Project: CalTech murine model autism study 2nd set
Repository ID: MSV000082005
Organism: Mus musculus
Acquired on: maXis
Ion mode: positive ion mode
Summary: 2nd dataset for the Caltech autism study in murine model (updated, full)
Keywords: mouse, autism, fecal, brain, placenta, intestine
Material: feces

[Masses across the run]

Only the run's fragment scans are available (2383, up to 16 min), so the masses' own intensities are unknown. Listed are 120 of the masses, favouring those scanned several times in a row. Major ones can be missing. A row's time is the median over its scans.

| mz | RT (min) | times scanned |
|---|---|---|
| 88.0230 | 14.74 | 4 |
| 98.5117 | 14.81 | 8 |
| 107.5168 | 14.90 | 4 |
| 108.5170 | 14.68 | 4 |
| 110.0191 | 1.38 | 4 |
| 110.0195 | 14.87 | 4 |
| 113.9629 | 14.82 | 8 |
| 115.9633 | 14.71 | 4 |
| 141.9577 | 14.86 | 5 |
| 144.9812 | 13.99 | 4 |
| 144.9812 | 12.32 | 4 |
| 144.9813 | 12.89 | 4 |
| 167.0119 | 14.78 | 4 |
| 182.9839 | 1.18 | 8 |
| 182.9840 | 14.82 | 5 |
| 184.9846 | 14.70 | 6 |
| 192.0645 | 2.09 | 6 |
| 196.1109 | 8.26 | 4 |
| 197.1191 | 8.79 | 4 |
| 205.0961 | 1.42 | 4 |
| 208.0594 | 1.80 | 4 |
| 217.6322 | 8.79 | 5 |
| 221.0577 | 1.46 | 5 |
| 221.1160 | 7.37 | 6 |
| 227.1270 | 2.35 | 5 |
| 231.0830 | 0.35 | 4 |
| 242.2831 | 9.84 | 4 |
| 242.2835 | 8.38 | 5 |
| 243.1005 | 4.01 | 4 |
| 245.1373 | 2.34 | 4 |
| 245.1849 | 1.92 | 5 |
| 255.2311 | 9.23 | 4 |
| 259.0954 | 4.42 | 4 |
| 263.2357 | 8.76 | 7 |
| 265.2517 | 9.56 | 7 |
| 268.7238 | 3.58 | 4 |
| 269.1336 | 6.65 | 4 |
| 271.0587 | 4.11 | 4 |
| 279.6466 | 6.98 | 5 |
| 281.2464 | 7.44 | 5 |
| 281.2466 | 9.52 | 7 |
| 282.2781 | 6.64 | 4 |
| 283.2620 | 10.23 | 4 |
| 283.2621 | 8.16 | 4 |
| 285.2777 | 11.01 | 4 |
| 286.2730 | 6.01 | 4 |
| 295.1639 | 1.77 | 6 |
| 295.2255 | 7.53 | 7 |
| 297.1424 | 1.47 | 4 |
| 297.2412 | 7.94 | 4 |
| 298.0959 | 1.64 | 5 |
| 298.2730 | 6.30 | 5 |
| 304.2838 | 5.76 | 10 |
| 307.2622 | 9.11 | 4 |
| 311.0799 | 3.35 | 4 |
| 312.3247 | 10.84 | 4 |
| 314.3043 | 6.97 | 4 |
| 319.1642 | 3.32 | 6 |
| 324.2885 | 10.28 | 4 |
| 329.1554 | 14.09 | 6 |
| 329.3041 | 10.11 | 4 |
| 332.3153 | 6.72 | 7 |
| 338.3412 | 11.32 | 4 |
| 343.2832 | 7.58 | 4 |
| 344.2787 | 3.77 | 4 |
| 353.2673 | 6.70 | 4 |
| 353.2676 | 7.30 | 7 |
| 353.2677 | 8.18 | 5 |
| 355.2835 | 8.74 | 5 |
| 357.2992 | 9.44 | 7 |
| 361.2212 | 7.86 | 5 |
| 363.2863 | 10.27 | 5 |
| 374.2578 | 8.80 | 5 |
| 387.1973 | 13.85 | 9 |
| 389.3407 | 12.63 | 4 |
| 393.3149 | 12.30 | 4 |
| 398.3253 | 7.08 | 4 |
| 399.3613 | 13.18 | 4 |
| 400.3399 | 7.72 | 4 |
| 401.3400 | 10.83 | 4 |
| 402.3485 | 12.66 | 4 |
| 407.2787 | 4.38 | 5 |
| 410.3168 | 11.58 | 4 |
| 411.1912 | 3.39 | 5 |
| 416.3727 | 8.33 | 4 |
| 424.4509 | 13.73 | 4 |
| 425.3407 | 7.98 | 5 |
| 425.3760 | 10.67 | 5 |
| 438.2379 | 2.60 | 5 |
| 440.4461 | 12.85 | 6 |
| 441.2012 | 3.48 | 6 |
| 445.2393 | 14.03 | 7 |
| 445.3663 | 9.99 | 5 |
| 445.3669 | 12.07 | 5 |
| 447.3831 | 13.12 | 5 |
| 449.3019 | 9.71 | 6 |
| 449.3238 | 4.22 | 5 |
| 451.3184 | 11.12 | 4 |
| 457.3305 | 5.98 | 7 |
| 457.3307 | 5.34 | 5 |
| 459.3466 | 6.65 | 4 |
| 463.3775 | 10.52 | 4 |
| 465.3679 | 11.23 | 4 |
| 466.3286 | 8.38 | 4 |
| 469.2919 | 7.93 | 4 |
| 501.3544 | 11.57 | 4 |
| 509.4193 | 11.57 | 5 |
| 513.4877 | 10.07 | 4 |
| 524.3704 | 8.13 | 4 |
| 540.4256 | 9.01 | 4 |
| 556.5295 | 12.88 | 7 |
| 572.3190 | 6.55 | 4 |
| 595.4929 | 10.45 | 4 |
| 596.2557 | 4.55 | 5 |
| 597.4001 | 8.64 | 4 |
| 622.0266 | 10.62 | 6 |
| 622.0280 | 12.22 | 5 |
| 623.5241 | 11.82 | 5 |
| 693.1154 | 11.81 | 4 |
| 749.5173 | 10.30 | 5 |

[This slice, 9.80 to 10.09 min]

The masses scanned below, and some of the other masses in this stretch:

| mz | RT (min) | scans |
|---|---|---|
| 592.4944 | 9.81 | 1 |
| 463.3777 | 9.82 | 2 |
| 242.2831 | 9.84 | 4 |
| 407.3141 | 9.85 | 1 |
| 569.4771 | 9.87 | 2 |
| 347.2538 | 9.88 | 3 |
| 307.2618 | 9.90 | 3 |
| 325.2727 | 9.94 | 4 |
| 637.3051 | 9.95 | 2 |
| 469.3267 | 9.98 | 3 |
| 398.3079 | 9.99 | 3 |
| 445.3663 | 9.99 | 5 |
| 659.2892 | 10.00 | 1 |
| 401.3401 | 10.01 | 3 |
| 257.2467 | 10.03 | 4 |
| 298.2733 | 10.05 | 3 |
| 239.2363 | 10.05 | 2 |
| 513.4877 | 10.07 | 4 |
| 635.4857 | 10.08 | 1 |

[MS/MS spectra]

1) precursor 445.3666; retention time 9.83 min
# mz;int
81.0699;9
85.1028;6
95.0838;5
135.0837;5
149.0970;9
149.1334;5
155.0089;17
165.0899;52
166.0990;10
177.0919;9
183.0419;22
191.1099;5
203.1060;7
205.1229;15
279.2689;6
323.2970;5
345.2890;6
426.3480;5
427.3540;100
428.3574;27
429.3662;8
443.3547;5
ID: Ion formula C29H49O3+; adduct and structure open. This scan alone may not settle the call. Confidence 0.95.
Peak assignments:
- 81.0699 C6H9+
- 165.0899 C10H13O2+
- 166.0990 C10H14O2+•
- 203.1060 C13H15O2+
- 427.3540 C29H47O2+ (loss of H2O)

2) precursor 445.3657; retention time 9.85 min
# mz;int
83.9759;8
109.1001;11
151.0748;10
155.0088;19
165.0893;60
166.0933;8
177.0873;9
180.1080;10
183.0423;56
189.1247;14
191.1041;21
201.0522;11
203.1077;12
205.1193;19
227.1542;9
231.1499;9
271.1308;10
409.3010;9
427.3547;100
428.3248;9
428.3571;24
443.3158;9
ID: Ion formula C29H49O3+; adduct and structure open.

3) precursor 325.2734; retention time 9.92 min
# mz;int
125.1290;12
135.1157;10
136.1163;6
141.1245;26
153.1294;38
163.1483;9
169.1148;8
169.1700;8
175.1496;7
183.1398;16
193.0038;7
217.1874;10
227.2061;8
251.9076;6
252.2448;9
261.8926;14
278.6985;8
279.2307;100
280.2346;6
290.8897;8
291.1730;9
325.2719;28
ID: Ion formula probably C20H37O3+.

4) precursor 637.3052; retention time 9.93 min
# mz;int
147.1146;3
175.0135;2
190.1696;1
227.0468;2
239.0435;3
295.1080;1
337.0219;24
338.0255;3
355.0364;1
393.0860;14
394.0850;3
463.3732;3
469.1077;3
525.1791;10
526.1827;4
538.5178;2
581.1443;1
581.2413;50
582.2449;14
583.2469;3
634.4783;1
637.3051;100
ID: Ion formula probably C33H51O8P2+. Confidence 0.58.
Chance of each structure for C33H50O8P2 [M+H]+:
- CC(C)(C)c1ccc(OP2(=O)OCC3(CO2)COP(=O)(Oc2ccc(C(C)(C)C)cc2C(C)(C)C)OC3)c(C(C)(C)C)c1, p=28%
- other, p=72%
Peak assignments:
- 239.0435 C4H17O7P2+
- 337.0219 C11H15O8P2+
- 393.0860 C15H23O8P2+
- 525.1791 C25H35O8P2+
- 581.2413 C29H43O8P2+ (loss of C4H8)
- 637.3051 C33H51O8P2+ precursor

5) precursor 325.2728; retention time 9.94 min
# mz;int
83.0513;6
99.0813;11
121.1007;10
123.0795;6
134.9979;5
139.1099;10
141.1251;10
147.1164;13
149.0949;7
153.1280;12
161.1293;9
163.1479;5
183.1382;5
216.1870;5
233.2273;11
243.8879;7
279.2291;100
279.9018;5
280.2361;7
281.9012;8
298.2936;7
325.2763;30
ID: Ion formula C20H37O3+; adduct and structure open. This scan alone may not settle the call. Confidence 0.93.
Peak assignments:
- 121.1007 C9H13+
- 123.0795 C8H11O+
- 147.1164 C11H15+
- 149.0949 C10H13O+
- 163.1479 C12H19+
- 183.1382 C11H19O2+
- 279.2291 C18H31O2+ (loss of C2H6O)

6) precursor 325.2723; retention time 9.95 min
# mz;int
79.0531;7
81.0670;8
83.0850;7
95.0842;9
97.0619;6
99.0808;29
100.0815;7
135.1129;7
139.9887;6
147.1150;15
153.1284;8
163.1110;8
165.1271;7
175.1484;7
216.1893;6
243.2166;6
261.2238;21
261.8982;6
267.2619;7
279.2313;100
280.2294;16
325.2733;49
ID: Ion C20H37O3+, likely [M+H]+ of C20H36O3; structure open. Confidence 0.75.
Peak assignments:
- 79.0531 C6H7+
- 83.0850 C6H11+
- 95.0842 C7H11+
- 99.0808 C6H11O+
- 163.1110 C11H15O+
- 165.1271 C11H17O+
- 175.1484 C13H19+
- 279.2313 C18H31O2+ (loss of C2H6O)
- 325.2733 C20H37O3+ precursor

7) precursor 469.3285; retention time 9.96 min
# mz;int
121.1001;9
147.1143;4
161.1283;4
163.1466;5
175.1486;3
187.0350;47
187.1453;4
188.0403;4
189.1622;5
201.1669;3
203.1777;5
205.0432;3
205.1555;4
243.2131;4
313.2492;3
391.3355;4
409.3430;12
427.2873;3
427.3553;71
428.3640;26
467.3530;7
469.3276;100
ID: Ion formula probably C28H46NaO4+.

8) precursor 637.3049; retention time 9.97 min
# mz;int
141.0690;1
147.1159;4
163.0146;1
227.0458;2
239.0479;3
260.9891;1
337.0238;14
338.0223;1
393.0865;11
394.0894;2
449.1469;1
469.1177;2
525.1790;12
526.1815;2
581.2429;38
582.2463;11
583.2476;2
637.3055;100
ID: Ion formula probably C33H51O8P2+. Confidence 0.58.
Chance of each structure for C33H50O8P2 [M+H]+:
- CC(C)(C)c1ccc(OP2(=O)OCC3(CO2)COP(=O)(Oc2ccc(C(C)(C)C)cc2C(C)(C)C)OC3)c(C(C)(C)C)c1, p=29%
- other, p=71%
Peak assignments:
- 147.1159 C11H15+
- 227.0458 C10H12O4P+
- 393.0865 C15H23O8P2+
- 469.1177 C21H27O8P2+
- 525.1790 C25H35O8P2+
- 581.2429 C29H43O8P2+ (loss of C4H8)
- 637.3055 C33H51O8P2+ precursor

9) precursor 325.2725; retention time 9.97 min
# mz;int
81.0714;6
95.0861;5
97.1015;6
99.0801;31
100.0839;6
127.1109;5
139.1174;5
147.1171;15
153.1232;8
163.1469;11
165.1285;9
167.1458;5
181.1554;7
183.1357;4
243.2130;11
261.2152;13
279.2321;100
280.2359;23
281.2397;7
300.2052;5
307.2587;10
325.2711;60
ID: Ion formula C20H37O3+; adduct and structure open. This scan alone may not settle the call. Confidence 0.93.
Peak assignments:
- 95.0861 C7H11+
- 97.1015 C7H13+
- 99.0801 C6H11O+
- 127.1109 C8H15O+
- 147.1171 C11H15+
- 163.1469 C12H19+
- 279.2321 C18H31O2+ (loss of C2H6O)
- 325.2711 C20H37O3+ precursor

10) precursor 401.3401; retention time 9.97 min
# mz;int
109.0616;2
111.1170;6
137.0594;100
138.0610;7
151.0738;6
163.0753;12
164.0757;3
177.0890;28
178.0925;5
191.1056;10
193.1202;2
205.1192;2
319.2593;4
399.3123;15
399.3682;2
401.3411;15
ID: Ion formula C27H45O2+; adduct and structure open. Confidence 0.99. Class: Prenol lipids.
Peak assignments:
- 111.1170 C8H15+
- 137.0594 C8H9O2+
- 151.0738 C9H11O2+
- 163.0753 C10H11O2+
- 177.0890 C11H13O2+
- 191.1056 C12H15O2+
- 401.3411 C27H45O2+ precursor

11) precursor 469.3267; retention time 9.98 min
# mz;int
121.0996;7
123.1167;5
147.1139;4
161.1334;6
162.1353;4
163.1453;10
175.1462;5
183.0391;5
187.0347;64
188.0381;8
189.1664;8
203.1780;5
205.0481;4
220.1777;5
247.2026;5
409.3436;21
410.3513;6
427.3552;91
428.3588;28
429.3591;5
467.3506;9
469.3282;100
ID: Ion formula probably C28H46NaO4+. Another ion of the same compound would help confirm this.

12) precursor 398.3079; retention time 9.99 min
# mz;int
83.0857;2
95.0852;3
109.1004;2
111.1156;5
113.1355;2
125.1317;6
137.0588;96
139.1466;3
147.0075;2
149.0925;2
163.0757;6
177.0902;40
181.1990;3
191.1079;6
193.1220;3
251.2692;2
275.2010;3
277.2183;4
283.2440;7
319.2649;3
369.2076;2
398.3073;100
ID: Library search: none. Tentative formulas, best first: C23H44NO2S+, score 0.16. Low-mass fragments fit 125.1317 C9H17+.

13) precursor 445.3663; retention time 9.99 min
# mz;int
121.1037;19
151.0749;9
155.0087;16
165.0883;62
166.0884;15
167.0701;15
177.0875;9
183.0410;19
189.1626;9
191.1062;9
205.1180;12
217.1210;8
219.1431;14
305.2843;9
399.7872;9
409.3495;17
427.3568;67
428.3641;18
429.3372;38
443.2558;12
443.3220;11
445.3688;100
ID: Ion formula C29H49O3+; adduct and structure open.

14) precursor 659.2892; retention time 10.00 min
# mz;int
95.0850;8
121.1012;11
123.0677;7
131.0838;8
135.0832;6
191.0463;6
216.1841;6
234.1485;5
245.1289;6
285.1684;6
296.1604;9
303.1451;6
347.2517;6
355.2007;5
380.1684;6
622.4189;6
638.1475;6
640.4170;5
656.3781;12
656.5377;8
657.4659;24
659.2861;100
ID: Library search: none. Formula: undetermined. Low-mass fragments fit 121.1012 C9H13+, 95.0850 C7H11+.

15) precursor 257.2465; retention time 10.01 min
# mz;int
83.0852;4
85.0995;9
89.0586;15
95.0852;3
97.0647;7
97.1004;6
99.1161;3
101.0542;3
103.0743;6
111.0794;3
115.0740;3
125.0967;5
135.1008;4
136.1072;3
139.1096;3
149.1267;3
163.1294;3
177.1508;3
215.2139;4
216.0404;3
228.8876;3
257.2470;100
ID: Ion formula C16H33O2+; adduct and structure open. Confidence 1.00. Class: Fatty Acyls. Possibly formed in the source.
Peak assignments:
- 83.0852 C6H11+
- 95.0852 C7H11+
- 97.0647 C6H9O+
- 97.1004 C7H13+
- 99.1161 C7H15+
- 103.0743 C5H11O2+
- 111.0794 C7H11O+
- 115.0740 C6H11O2+
- 257.2470 C16H33O2+ precursor

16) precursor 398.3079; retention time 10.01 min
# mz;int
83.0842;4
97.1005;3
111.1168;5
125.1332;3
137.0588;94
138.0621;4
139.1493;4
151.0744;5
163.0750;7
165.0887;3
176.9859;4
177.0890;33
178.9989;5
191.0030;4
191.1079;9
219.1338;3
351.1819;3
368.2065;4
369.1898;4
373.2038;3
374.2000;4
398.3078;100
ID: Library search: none. Tentative formulas, best first: C23H44NO2S+, score 0.20. Low-mass fragments fit 111.1168 C8H15+.

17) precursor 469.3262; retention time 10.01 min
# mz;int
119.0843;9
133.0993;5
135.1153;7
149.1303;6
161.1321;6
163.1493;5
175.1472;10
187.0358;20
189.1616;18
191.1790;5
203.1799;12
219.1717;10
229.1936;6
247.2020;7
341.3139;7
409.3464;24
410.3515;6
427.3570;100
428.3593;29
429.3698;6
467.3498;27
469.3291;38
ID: Ion formula probably C28H46NaO4+. Much of the strong signal is not assigned to this ion.

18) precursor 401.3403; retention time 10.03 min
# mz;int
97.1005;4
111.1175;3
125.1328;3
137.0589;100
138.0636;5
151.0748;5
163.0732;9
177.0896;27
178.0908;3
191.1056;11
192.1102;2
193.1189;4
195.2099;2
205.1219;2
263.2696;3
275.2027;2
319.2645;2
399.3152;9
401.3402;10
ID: Ion formula C27H45O2+; adduct and structure open. Confidence 0.99.
Peak assignments:
- 137.0589 C8H9O2+
- 151.0748 C9H11O2+
- 177.0896 C11H13O2+
- 191.1056 C12H15O2+
- 401.3402 C27H45O2+ precursor

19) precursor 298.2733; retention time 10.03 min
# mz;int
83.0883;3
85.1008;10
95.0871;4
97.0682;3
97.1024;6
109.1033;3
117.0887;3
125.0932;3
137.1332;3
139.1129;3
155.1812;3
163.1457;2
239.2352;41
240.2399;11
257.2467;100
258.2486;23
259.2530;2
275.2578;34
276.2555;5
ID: Ion formula C18H36NO2+; adduct and structure open. This scan alone may not settle the call. Confidence 0.92.
Peak assignments:
- 85.1008 C6H13+
- 239.2352 C16H31O+ (loss of C2H5NO)
- 257.2467 C16H33O2+ (loss of C2H3N)

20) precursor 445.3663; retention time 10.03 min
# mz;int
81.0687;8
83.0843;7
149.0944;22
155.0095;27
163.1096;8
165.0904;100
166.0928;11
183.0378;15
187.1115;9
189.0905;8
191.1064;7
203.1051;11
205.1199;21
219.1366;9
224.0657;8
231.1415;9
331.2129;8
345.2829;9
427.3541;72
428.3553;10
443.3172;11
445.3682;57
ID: Ion C29H49O3+, likely [M+H]+ of C29H48O3; structure open. Confidence 0.76.
Peak assignments:
- 81.0687 C6H9+
- 83.0843 C6H11+
- 149.0944 C10H13O+
- 165.0904 C10H13O2+
- 187.1115 C13H15O+
- 189.0905 C12H13O2+
- 191.1064 C12H15O2+
- 203.1051 C13H15O2+
- 219.1366 C14H19O2+
- 427.3541 C29H47O2+ (loss of H2O)
- 445.3682 C29H49O3+ precursor

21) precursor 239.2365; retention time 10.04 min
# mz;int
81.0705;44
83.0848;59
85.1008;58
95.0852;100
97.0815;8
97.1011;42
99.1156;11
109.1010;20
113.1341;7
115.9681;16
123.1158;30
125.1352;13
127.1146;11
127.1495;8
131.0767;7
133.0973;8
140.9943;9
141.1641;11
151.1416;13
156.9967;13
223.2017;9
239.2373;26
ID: Ion formula probably C16H31O+. Possibly formed in the source. Confidence 0.59.
Peak assignments:
- 83.0848 C6H11+
- 85.1008 C6H13+
- 95.0852 C7H11+
- 97.1011 C7H13+
- 99.1156 C7H15+
- 109.1010 C8H13+
- 123.1158 C9H15+
- 141.1641 C10H21+ (loss of C6H10O)
- 239.2373 C16H31O+ precursor

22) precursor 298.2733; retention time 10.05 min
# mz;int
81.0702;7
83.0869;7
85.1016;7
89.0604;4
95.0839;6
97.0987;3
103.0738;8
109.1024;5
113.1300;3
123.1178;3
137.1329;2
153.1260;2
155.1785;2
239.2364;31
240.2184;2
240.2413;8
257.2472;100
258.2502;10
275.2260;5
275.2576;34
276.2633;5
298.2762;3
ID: Ion formula C18H36NO2+; adduct and structure open. Confidence 0.95.
Peak assignments:
- 81.0702 C6H9+
- 85.1016 C6H13+
- 103.0738 C5H11O2+
- 239.2364 C16H31O+ (loss of C2H5NO)
- 257.2472 C16H33O2+ (loss of C2H3N)

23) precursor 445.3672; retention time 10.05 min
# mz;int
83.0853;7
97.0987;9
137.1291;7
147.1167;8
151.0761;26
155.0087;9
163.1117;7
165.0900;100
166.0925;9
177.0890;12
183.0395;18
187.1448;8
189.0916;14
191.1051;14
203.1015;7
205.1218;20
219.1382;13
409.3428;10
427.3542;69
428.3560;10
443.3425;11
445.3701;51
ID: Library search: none. Tentative formulas, best first: C29H49O3+, score 0.95. Under C29H49O3+: fragments: 427.3542 C29H47O2+, 409.3428 C29H45O+, 219.1382 C14H19O2+, 205.1218 C13H17O2+, 191.1051 C12H15O2+, 177.0890 C11H13O2+, 165.0900 C10H13O2+, 163.1117 C11H15O+, 147.1167 C11H15+, 83.0853 C6H11+. Losses from the precursor: H2O to 427.3542.

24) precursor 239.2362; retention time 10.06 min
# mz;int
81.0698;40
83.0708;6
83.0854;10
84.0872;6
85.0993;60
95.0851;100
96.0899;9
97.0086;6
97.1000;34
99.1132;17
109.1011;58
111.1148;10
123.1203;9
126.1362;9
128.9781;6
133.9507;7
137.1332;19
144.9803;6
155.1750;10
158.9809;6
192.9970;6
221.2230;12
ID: Ion C16H31O+, likely [M+H-H2O]+ of C16H32O2; structure open. Confidence 0.85. Class: Fatty Acyls. This scan alone may not settle the call.
Chance of each structure for C16H32O2 [M+H-H2O]+:
- Palmitic acid, CCCCCCCCCCCCCCCC(=O)O, p=42%
- 2,3-dimethyltetradecanoic acid, CCCCCCCCCCCC(C)C(C)C(=O)O, p=3%
- other, p=55%
Peak assignments:
- 81.0698 C6H9+
- 83.0854 C6H11+
- 95.0851 C7H11+
- 97.1000 C7H13+
- 109.1011 C8H13+

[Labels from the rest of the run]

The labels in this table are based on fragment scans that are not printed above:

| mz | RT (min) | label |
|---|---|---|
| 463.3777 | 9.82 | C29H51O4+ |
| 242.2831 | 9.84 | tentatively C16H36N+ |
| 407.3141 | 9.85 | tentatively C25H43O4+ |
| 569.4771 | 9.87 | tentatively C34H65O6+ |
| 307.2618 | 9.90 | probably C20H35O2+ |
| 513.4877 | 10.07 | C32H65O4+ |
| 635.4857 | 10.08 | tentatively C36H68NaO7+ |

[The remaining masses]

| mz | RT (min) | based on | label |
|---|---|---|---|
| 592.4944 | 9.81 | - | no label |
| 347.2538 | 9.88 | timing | probably [M+Na]+ of the molecule that gives 325.2727 (C20H36O3) |
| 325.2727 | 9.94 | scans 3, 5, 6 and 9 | probably C20H36O3 [M+H]+ |
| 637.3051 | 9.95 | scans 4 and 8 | tentatively C33H51O8P2+ |
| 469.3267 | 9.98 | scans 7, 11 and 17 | tentatively C28H46NaO4+ |
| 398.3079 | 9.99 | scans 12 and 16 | no label |
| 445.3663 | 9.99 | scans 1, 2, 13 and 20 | probably C29H48O3 [M+H]+ |
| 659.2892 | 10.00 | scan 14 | no label |
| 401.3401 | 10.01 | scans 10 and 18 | C27H45O2+ |
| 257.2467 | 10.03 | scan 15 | C16H33O2+ |
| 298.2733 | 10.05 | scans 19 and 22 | probably C18H36NO2+ |
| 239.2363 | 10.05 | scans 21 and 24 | probably C16H32O2 [M+H-H2O]+ |

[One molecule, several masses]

- At 9.94 min, 2 masses probably come from one molecule, C20H36O3: 325.2727 [M+H]+ and 347.2538 [M+Na]+.